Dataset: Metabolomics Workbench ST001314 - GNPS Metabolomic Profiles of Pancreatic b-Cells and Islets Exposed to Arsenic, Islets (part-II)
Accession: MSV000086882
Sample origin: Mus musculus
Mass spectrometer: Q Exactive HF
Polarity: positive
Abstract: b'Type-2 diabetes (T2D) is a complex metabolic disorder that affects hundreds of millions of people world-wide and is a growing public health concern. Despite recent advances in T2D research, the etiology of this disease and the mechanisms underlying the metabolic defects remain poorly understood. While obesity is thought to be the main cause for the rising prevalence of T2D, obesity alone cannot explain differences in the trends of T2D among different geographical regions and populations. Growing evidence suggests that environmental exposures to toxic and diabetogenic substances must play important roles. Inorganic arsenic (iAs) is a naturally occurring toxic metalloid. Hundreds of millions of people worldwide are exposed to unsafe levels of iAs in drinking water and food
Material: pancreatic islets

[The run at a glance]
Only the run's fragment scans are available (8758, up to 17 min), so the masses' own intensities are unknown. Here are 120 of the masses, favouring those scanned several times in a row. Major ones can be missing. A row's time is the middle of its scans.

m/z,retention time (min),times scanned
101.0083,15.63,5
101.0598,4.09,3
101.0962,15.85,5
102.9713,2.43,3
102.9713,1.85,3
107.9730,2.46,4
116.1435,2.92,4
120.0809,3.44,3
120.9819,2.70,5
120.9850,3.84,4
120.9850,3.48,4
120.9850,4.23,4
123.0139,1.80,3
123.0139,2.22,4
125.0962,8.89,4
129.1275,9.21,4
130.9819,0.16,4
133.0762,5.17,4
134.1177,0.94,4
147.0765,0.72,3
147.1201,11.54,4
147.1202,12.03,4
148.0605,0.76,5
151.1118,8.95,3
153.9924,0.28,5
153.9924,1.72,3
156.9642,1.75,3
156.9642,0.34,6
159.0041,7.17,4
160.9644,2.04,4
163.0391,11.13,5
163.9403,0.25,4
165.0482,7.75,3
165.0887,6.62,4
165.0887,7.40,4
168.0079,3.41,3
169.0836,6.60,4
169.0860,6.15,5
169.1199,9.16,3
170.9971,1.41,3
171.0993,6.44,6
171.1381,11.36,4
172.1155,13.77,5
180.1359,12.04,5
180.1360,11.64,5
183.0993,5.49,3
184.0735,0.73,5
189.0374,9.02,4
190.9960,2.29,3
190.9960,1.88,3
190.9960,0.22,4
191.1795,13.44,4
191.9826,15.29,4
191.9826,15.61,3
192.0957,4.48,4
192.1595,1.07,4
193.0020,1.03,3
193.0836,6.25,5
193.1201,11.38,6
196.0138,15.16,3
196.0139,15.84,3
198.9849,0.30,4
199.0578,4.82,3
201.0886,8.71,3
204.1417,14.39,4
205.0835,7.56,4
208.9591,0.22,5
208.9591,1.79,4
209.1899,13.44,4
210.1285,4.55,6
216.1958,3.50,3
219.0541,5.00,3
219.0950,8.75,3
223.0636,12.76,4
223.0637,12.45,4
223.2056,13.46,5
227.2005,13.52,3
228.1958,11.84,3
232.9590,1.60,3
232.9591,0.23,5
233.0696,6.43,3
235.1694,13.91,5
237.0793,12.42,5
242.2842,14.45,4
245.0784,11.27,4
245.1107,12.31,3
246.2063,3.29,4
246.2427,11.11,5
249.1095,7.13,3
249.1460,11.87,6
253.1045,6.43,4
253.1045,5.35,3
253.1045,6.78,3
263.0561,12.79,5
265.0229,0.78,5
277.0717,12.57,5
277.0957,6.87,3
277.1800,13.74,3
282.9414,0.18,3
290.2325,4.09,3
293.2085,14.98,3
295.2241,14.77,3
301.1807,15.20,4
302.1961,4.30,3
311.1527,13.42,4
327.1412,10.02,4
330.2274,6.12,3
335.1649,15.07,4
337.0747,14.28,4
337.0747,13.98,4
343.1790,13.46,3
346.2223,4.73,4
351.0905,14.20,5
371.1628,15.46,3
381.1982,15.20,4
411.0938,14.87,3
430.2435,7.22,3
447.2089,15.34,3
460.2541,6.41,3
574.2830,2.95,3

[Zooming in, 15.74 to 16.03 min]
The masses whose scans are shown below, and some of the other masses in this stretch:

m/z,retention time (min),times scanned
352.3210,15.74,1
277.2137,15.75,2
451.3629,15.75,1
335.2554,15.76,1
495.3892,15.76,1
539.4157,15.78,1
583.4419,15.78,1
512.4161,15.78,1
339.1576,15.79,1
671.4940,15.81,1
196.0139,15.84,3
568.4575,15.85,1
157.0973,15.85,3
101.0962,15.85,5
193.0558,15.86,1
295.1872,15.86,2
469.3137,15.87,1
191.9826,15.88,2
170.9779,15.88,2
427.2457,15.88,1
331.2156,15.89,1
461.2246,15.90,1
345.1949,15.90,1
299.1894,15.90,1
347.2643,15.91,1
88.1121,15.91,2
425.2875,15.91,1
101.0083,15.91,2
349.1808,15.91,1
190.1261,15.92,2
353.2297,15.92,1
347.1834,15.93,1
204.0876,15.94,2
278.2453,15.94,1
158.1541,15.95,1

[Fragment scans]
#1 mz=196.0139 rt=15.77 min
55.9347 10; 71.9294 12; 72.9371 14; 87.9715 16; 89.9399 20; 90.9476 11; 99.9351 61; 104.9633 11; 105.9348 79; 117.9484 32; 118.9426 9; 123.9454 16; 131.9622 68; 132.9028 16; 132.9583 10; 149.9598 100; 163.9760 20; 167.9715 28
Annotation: Reads as inorganic or metal-containing ion.

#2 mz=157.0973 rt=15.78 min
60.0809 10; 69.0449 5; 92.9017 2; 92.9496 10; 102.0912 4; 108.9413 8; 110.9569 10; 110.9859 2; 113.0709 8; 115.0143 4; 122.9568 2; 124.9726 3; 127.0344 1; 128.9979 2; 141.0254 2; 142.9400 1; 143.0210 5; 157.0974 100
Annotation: Tentative composition C7H13N2O2+.

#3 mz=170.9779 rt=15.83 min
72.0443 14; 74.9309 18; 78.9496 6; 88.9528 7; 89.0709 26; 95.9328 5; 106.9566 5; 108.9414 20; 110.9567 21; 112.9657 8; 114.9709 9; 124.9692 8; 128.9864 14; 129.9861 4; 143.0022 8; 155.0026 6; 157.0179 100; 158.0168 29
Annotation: Neutral losses: C2H4O2 to 110.9567.

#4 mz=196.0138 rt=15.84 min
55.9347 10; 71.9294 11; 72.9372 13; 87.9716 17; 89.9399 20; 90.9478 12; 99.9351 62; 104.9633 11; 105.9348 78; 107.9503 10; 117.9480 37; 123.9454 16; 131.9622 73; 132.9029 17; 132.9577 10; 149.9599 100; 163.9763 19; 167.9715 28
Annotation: Reads as inorganic or metal-containing ion.

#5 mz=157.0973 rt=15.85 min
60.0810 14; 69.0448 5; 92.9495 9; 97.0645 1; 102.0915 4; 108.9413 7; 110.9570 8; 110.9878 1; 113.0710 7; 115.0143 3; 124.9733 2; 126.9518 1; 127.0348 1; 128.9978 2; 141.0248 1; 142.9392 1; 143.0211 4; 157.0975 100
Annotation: Tentative composition C7H13N2O2+.

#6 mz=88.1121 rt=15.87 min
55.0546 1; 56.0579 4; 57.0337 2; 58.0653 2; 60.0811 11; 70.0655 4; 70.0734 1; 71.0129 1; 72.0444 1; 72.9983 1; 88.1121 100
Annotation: Likely formula C5H13N ([M+H]+, ion C5H14N+). Likely class: Organonitrogen compounds.
Fragment ions:
- 58.0653 C3H8N+ (C2H6 lost)
- 60.0811 C3H10N+ (C2H4 lost)
- 88.1121 C5H14N+ (precursor)
Possible structures for C5H13N [M+H]+ (probability):
- N-ethylpropan-1-amine, CCCNCC: 0.19
- N,N-Diethylmethylamine, CCN(C)CC: 0.10
- N-ethylpropan-2-amine, CCNC(C)C: 0.04
- Isoamylamine, CC(C)CCN: 0.04
- Pentylamine, CCCCCN: 0.04
- not listed: 0.59

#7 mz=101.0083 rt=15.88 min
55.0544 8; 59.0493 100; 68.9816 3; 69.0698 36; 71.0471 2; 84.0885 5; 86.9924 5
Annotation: Unknown.

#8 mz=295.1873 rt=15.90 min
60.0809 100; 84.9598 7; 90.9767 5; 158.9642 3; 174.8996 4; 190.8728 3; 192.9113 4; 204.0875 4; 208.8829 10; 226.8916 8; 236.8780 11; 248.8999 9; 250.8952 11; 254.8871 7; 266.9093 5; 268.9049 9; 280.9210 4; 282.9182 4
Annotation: Tentative composition C12H27N2O6+. The call may need more than this one scan.
Fragment ions:
- 60.0809 C3H10N+
Possible structures for C12H23NO6 [M+NH4]+ (probability):
- CCC(C)OC1OC(CO)C(O)C(O)C1NC(C)=O: 0.06
- CCCCOC1OC(CO)C(O)C(O)C1NC(C)=O: 0.06
- tert-Butyl 2-acetamido-2-deoxy-b-glucopyranoside, CC(=O)NC1C(OC(C)(C)C)OC(CO)C(O)C1O: 0.05
- not listed: 0.83

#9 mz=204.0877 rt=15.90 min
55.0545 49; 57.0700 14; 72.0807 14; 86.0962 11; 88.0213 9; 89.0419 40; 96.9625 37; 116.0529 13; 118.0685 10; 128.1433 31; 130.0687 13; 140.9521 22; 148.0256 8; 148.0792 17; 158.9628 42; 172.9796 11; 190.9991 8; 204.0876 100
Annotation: Tentative composition C9H18NS2+. The call may need more than this one scan.
Fragment ions:
- 55.0545 C4H7+
- 57.0700 C4H9+
- 72.0807 C4H10N+
- 86.0962 C5H12N+
- 88.0213 C3H6NS+
- 89.0419 C4H9S+
- 116.0529 C5H10NS+ (C4H8S lost)
- 118.0685 C5H12NS+ (C4H6S lost)
- 128.1433 C8H18N+ (CS2 lost)
- 130.0687 C6H12NS+ (C3H6S lost)
- 148.0256 C5H10NS2+ (C4H8 lost)
- 204.0876 C9H18NS2+ (precursor)

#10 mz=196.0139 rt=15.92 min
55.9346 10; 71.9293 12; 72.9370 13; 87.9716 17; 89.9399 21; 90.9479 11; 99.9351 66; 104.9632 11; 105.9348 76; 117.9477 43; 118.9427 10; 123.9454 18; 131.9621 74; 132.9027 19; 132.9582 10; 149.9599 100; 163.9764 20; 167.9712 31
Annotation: Reads as inorganic or metal-containing ion.

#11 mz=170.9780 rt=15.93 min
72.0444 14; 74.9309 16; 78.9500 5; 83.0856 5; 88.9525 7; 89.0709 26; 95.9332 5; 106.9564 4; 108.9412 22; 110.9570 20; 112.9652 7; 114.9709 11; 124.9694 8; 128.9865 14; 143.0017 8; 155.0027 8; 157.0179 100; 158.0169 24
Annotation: Neutral losses: C2H4O2 to 110.9570.

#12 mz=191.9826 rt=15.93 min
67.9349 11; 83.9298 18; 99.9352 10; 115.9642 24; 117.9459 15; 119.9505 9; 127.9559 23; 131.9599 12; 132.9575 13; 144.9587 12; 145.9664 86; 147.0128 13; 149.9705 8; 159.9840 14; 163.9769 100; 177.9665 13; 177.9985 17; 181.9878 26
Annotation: Reads as inorganic or metal-containing ion.

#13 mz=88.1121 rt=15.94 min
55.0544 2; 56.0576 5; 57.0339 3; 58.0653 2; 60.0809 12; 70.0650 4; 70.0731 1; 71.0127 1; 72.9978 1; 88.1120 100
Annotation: Likely formula C5H13N ([M+H]+, ion C5H14N+). Likely class: Organonitrogen compounds.
Fragment ions:
- 58.0653 C3H8N+ (C2H6 lost)
- 60.0809 C3H10N+ (C2H4 lost)
- 88.1120 C5H14N+ (precursor)
Possible structures for C5H13N [M+H]+ (probability):
- N-ethylpropan-1-amine, CCCNCC: 0.19
- N,N-Diethylmethylamine, CCN(C)CC: 0.10
- N-ethylpropan-2-amine, CCNC(C)C: 0.04
- Isoamylamine, CC(C)CCN: 0.04
- Pentylamine, CCCCCN: 0.04
- not listed: 0.59

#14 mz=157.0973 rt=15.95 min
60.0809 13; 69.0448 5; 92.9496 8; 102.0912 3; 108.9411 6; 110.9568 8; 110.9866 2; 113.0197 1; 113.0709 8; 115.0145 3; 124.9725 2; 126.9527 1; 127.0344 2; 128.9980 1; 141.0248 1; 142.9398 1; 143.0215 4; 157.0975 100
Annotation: Tentative composition C7H13N2O2+.

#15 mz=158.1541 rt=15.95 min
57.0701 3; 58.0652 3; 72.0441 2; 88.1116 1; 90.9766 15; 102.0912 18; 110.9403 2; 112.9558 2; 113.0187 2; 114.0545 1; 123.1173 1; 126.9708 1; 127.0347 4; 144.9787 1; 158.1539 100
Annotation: Tentative composition C9H20NO+.
Fragment ions:
- 57.0701 C4H9+
- 58.0652 C3H8N+
- 72.0441 C3H6NO+ (C6H14 lost)
- 88.1116 C5H14N+ (C4H6O lost)
- 102.0912 C5H12NO+ (C4H8 lost)
- 123.1173 C9H15+ (H2O + NH3 lost)
- 158.1539 C9H20NO+ (precursor)

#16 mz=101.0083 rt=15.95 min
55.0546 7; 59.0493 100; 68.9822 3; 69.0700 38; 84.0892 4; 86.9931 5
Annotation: No confident match or formula.

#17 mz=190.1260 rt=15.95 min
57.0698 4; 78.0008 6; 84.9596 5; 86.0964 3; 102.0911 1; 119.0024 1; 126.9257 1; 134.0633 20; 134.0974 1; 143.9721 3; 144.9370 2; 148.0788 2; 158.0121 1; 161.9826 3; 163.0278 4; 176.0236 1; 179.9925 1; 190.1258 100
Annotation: Tentative composition C9H20NOS+.
Fragment ions:
- 57.0698 C4H9+
- 78.0008 CH4NOS+
- 86.0964 C5H12N+
- 102.0911 C5H12NO+ (C4H8S lost)
- 134.0633 C5H12NOS+ (C4H8 lost)
- 148.0788 C6H14NOS+ (C3H6 lost)
- 190.1258 C9H20NOS+ (precursor)

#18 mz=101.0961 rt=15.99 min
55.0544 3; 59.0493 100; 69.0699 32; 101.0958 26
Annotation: Likely formula C6H12O ([M+H]+, ion C6H13O+). Likely class: Organooxygen compounds.
Fragment ions:
- 59.0493 C3H7O+ (C3H6 lost)
- 69.0699 C5H9+ (CH4O lost)
- 101.0958 C6H13O+ (precursor)

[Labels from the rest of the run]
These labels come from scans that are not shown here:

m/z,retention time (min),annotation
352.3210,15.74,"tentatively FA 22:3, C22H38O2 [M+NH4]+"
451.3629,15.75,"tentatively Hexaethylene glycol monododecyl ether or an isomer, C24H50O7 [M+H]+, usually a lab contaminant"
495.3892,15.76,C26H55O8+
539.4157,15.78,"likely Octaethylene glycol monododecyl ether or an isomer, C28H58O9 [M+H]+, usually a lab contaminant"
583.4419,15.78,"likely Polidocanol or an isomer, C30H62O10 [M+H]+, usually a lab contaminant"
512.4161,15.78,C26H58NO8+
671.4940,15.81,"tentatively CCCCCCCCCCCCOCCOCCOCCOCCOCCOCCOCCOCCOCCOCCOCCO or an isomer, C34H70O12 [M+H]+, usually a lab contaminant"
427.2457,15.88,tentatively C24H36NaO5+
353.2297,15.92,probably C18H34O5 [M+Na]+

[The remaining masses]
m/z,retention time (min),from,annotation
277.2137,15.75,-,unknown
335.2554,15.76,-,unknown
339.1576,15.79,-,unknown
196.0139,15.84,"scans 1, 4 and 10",probably an inorganic or metal-containing ion
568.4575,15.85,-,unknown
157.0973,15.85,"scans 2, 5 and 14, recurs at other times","tentatively C7H13N2O2+ (perhaps background, or a peak's tail)"
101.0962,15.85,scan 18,probably C6H12O [M+H]+
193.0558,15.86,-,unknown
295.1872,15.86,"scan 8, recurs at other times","tentatively C12H27N2O6+ (perhaps background, or a peak's tail)"
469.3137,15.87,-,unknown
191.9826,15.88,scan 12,probably an inorganic or metal-containing ion
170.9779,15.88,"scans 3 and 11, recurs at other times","unknown (perhaps background, or a peak's tail)"
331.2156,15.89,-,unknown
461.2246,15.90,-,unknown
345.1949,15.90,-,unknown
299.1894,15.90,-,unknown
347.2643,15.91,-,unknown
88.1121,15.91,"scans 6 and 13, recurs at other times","probably C5H13N [M+H]+ (perhaps background, or a peak's tail)"
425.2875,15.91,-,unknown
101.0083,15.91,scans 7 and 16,unknown
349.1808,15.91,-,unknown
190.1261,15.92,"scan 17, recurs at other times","tentatively C9H20NOS+ (perhaps background, or a peak's tail)"
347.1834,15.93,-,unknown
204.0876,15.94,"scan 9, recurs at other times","tentatively C9H18NS2+ (perhaps background, or a peak's tail)"
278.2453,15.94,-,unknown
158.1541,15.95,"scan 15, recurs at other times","tentatively C9H20NO+ (perhaps background, or a peak's tail)"